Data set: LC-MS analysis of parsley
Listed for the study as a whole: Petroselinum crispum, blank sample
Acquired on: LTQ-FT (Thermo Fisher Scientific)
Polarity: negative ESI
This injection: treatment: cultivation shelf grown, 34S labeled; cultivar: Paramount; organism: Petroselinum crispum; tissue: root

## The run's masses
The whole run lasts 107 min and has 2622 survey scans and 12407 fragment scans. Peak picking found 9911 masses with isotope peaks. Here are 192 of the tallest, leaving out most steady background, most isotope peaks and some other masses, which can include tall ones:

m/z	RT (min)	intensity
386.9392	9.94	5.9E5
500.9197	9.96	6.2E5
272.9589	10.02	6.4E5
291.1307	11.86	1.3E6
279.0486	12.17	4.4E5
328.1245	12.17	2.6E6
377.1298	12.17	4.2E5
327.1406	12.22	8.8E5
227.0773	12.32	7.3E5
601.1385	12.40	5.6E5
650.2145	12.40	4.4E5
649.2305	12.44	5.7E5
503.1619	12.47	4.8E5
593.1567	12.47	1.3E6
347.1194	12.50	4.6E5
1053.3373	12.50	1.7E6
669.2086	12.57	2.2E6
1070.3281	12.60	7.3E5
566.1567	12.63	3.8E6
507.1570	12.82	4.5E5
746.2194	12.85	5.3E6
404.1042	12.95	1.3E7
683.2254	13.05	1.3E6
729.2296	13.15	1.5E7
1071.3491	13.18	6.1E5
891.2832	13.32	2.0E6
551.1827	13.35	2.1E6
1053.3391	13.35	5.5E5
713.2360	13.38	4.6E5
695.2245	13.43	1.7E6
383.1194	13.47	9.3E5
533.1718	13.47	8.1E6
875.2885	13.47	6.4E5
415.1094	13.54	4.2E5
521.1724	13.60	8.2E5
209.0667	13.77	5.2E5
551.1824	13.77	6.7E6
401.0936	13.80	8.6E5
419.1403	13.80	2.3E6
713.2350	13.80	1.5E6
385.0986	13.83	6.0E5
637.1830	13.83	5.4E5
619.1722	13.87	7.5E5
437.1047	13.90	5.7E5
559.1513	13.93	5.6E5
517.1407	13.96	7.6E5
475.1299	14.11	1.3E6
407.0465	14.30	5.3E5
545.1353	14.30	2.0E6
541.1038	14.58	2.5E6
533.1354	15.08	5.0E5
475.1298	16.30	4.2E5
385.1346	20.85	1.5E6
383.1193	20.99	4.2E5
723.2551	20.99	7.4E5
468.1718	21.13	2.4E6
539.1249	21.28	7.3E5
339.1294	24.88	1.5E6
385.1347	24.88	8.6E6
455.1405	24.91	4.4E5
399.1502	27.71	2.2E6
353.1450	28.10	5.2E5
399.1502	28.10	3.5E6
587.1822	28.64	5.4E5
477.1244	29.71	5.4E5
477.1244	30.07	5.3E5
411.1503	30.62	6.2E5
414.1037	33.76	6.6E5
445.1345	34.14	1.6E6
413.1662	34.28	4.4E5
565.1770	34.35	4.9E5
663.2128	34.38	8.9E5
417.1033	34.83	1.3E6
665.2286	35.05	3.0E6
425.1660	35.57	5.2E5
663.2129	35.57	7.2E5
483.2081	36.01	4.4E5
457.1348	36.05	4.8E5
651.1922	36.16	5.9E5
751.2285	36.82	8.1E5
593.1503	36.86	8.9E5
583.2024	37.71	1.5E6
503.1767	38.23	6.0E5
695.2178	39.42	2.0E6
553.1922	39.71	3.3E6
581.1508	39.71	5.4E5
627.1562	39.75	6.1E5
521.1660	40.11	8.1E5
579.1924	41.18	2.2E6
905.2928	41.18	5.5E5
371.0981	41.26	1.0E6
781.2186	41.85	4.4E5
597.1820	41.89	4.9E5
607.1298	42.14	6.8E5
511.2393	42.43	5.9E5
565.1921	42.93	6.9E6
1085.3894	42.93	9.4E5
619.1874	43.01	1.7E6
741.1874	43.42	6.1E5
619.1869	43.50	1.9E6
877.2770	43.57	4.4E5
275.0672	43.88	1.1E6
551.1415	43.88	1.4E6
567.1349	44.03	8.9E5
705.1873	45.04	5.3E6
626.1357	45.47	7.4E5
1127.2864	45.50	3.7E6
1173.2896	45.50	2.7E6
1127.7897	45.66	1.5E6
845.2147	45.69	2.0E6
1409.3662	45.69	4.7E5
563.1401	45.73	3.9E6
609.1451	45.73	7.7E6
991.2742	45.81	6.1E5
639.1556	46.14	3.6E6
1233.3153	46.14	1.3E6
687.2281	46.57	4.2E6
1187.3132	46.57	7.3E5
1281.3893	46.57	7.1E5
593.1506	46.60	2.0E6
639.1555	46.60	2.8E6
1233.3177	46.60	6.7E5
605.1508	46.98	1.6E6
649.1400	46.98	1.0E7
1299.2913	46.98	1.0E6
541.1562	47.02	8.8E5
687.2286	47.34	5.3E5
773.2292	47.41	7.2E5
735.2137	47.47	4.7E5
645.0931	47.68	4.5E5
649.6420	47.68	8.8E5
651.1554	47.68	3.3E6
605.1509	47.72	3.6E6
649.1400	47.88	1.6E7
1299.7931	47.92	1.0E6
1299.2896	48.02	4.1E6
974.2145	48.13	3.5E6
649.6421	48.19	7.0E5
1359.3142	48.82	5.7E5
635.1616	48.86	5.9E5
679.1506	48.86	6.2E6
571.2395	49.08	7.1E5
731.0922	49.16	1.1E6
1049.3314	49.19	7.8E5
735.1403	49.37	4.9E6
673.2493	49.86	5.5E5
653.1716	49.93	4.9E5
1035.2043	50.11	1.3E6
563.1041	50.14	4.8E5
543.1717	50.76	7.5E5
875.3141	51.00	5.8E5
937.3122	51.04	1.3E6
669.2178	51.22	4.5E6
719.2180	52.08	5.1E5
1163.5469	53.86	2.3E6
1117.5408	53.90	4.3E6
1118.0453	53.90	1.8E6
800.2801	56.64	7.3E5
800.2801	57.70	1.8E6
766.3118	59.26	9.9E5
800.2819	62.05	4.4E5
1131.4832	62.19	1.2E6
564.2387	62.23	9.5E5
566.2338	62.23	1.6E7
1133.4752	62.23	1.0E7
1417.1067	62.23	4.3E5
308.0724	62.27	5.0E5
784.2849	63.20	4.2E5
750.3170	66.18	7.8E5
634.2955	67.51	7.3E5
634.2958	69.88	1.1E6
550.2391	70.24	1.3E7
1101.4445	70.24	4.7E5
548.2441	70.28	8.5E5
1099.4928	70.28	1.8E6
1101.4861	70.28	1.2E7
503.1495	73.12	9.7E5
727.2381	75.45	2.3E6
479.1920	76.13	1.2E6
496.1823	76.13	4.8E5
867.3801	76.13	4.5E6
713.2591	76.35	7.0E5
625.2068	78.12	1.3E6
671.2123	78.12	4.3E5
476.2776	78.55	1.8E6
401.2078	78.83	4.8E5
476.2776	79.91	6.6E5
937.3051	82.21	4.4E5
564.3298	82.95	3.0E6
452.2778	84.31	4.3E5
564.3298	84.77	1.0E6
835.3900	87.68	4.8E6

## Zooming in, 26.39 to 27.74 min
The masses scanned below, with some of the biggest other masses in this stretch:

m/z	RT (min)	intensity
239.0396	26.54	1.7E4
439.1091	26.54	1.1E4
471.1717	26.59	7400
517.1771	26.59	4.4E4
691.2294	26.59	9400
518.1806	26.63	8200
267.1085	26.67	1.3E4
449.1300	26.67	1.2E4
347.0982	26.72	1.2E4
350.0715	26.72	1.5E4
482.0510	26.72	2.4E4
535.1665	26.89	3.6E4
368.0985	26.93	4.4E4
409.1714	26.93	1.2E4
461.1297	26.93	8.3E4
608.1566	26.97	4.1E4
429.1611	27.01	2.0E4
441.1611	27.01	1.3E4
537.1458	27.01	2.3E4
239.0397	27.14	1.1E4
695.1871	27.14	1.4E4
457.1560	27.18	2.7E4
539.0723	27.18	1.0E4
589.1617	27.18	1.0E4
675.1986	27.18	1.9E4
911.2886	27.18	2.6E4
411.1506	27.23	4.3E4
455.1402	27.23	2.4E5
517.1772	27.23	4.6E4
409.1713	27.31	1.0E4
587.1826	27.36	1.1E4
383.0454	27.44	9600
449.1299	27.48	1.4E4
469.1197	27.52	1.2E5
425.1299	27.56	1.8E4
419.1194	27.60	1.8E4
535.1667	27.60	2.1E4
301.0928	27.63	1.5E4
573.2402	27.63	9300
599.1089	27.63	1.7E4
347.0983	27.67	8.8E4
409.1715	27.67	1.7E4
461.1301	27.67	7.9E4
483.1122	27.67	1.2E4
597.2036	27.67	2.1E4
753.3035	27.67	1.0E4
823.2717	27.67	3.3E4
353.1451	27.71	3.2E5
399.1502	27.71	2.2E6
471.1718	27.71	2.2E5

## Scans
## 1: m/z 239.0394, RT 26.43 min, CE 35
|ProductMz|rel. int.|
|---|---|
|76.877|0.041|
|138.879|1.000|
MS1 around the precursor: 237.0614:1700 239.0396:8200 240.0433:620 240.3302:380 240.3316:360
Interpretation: Reads as inorganic or metal-containing ion. Confidence 0.65.

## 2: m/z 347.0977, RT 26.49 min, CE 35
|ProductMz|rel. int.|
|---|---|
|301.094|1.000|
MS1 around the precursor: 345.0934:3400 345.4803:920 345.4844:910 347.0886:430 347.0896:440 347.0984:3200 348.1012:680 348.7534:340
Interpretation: Ion formula probably C14H19O10-. Confidence 0.65.
Peak formulas, by exact mass: 301.094 = C13H17O8- (CH2O2 lost)

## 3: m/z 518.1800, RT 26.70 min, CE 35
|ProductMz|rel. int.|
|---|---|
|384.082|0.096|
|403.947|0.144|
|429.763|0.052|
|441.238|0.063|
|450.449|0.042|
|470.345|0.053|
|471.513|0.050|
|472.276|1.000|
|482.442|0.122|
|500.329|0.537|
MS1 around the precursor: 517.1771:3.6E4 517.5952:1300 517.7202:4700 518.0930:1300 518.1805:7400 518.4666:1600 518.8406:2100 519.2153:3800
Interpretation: Ion formula probably C19H33O16-. What was isolated is the M+1 isotope of that ion. The spectrum may be mixed.

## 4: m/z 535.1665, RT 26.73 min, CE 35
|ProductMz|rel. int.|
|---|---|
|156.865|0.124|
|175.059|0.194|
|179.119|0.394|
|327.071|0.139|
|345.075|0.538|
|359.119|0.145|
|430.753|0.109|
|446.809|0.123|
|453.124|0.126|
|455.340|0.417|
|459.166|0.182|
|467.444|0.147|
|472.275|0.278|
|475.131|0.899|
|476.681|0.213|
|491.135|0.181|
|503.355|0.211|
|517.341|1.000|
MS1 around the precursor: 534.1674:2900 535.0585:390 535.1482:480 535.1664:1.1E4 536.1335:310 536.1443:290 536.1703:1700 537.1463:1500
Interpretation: Ion formula probably C22H31O15-. This ion alone may not settle the call. Some main peaks are unassigned, so the spectrum may be mixed.

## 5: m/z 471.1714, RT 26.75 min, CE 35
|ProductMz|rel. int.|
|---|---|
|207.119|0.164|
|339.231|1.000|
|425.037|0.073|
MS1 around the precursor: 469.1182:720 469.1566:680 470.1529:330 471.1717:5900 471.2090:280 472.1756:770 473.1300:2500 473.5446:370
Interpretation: Ion formula probably C18H31O14-. This ion alone may not settle the call. Some main peaks are unassigned, so the spectrum may be mixed.

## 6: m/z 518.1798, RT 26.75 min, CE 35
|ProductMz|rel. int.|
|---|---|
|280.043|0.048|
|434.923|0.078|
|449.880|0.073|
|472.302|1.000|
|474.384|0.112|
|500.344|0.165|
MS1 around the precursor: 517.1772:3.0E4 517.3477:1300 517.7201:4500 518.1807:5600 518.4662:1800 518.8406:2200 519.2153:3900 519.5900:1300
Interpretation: Ion formula probably C19H33O16-. What was isolated is the M+1 isotope of that ion. The spectrum may be mixed.

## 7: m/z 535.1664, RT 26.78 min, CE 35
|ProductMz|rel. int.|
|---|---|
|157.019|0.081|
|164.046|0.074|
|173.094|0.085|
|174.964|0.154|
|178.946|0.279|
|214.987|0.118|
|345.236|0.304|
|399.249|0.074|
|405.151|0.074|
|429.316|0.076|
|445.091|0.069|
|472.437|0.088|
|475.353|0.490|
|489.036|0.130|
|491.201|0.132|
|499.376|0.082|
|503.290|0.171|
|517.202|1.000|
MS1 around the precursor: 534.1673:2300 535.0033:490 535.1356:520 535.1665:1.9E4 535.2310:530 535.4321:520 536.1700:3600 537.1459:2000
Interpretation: Ion formula probably C22H31O15-. This ion alone may not settle the call. Some main peaks are unassigned, so the spectrum may be mixed.

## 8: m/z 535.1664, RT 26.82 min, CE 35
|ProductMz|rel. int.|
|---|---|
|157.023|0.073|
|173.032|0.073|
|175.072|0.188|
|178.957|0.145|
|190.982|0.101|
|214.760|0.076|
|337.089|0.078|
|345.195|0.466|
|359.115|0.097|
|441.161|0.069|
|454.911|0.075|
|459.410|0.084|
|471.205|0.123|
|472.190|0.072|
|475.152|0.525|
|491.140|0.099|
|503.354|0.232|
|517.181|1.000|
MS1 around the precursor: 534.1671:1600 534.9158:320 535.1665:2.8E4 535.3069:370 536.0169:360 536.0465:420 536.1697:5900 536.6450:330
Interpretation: Ion formula probably C22H31O15-. This ion alone may not settle the call. Some main peaks are unassigned, so the spectrum may be mixed.

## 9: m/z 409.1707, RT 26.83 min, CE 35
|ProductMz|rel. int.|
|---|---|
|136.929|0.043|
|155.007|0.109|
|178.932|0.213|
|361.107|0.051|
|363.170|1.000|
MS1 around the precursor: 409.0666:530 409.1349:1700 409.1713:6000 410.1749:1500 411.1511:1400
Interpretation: Ion formula probably C17H29O11-. A better scan would help confirm this.

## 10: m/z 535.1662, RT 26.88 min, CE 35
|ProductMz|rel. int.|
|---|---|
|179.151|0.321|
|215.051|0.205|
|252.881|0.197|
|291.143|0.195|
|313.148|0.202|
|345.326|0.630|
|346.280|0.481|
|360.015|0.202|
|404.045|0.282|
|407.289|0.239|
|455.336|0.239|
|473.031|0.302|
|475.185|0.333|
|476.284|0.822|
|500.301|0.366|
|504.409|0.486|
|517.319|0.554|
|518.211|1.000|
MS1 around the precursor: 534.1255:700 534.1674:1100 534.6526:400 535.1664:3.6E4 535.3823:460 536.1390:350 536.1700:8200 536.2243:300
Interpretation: Ion formula probably C22H31O15-. This ion alone may not settle the call. Some main peaks are unassigned, so the spectrum may be mixed.

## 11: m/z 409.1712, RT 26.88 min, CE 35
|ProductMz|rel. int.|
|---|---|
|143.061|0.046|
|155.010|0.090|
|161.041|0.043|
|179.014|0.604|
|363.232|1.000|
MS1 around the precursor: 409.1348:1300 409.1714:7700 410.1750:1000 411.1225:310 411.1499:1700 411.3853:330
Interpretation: Ion formula probably C17H29O11-. A better scan would help confirm this. Some main peaks are unassigned, so the spectrum may be mixed.

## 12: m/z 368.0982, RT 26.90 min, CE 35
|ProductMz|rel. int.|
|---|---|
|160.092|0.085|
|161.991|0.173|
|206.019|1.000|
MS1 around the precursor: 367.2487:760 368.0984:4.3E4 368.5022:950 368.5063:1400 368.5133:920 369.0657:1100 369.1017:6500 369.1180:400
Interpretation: Composition C16H18NO9-; not identified further. A better scan would help confirm this. Some main peaks are unassigned, so the spectrum may be mixed.

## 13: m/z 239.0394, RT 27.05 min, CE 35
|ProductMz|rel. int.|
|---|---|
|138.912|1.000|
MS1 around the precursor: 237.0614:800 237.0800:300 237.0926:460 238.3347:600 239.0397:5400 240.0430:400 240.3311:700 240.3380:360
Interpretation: Reads as inorganic or metal-containing ion. Confidence 0.65.

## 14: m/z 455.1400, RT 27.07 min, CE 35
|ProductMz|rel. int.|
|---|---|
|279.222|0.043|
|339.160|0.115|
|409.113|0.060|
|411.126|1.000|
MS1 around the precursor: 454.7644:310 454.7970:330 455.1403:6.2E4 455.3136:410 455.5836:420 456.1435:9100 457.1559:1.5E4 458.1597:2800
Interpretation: Candidate ion formulas, none certain: C20H28N2O6PS-, score 0.16.

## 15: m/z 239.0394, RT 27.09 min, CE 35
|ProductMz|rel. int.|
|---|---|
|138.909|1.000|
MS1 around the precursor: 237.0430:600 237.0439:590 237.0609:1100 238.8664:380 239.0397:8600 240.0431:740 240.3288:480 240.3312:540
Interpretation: Reads as inorganic or metal-containing ion. Confidence 0.65.

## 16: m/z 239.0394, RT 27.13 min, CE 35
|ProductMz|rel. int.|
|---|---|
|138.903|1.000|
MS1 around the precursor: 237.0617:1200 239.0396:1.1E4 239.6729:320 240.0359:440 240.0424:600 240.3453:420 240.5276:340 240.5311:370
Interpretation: Reads as inorganic or metal-containing ion. Confidence 0.65.

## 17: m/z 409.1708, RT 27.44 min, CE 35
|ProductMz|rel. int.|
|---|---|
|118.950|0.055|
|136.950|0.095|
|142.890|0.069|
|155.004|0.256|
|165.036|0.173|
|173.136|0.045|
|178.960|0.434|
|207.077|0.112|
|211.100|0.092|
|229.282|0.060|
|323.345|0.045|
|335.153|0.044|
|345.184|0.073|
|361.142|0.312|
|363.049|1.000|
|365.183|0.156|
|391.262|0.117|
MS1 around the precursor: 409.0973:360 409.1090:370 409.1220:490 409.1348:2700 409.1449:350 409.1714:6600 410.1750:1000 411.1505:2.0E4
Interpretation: Composition C17H29O11-; not identified further. A better scan would help confirm this. Some main peaks are unassigned, so the spectrum may be mixed.

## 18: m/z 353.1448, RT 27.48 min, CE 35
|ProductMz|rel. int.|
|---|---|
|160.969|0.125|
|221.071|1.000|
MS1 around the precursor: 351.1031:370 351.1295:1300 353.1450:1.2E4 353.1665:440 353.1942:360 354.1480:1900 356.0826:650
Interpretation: Composition C14H25O10-; not identified further. A better scan would help confirm this. Some main peaks are unassigned, so the spectrum may be mixed.

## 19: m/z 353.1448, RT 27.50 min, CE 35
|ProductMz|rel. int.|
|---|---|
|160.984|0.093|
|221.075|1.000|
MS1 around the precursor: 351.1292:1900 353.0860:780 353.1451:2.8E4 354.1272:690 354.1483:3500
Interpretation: Composition C14H25O10-; not identified further. A better scan would help confirm this. Some main peaks are unassigned, so the spectrum may be mixed.

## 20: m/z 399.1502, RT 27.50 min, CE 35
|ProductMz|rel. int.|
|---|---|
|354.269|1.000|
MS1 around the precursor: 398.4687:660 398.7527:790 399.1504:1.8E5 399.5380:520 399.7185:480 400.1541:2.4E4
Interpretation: Ion formula probably C15H27O12-. A better scan would help confirm this. Some main peaks are unassigned, so the spectrum may be mixed.

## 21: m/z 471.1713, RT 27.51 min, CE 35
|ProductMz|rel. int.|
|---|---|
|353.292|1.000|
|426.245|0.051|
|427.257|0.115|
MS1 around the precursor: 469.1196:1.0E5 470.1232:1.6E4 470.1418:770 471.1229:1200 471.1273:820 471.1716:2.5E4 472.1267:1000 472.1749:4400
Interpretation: Ion formula probably C18H31O14-. A better scan would help confirm this. Some main peaks are unassigned, so the spectrum may be mixed.

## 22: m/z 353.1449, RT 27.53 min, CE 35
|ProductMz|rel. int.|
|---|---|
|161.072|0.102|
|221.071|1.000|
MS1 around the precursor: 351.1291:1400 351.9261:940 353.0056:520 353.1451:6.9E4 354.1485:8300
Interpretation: Ion formula probably C14H25O10-. This ion alone may not settle the call. Some main peaks are unassigned, so the spectrum may be mixed.

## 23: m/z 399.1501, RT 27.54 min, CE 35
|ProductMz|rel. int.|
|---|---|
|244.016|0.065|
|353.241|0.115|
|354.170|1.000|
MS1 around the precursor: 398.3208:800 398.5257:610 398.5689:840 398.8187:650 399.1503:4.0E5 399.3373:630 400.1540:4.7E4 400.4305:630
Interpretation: Composition C15H27O12-; not identified further. This ion alone may not settle the call. Some main peaks are unassigned, so the spectrum may be mixed.

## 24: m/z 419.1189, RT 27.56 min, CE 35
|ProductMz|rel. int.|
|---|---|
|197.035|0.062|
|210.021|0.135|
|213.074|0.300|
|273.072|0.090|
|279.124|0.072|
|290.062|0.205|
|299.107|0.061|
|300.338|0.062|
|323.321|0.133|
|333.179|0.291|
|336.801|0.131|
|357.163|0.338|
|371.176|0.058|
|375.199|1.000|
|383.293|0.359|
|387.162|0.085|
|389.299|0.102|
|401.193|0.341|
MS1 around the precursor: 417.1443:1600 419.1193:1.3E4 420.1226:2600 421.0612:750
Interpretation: Ion formula probably C17H23O12-. Some main peaks are unassigned, so the spectrum may be mixed.

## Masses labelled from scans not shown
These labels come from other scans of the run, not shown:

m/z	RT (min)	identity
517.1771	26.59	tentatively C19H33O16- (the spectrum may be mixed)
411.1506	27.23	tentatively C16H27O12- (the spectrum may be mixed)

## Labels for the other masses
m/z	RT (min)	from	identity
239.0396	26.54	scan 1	probably an inorganic or metal-containing ion
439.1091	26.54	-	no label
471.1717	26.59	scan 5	tentatively C18H31O14- (the spectrum may be mixed)
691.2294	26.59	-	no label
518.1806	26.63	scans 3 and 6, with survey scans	probably an isotope peak of 517.1771
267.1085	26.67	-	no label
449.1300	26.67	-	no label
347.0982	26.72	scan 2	tentatively C14H19O10-
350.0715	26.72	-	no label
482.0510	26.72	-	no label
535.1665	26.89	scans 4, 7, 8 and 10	tentatively C22H31O15- (the spectrum may be mixed)
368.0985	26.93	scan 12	probably C16H18NO9- (the spectrum may be mixed)
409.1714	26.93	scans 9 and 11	tentatively C17H29O11-
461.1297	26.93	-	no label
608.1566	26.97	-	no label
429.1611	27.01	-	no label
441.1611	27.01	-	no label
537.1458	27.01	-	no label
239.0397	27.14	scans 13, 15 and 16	probably an inorganic or metal-containing ion
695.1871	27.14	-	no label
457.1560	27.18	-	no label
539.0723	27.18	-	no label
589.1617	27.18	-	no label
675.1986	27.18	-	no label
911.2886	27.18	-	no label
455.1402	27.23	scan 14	no label
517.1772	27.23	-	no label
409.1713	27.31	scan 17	probably C17H29O11- (the spectrum may be mixed)
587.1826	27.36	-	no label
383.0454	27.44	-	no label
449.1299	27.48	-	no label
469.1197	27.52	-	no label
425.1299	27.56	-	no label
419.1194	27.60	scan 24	tentatively C17H23O12- (the spectrum may be mixed)
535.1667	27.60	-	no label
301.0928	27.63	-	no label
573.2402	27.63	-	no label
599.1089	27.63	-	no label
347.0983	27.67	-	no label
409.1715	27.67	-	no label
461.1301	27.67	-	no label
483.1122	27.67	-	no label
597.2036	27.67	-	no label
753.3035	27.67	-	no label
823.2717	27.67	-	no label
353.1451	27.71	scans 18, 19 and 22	probably C14H25O10- (the spectrum may be mixed)
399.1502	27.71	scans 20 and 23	tentatively C15H27O12- (the spectrum may be mixed)
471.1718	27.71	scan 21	tentatively C18H31O14- (the spectrum may be mixed)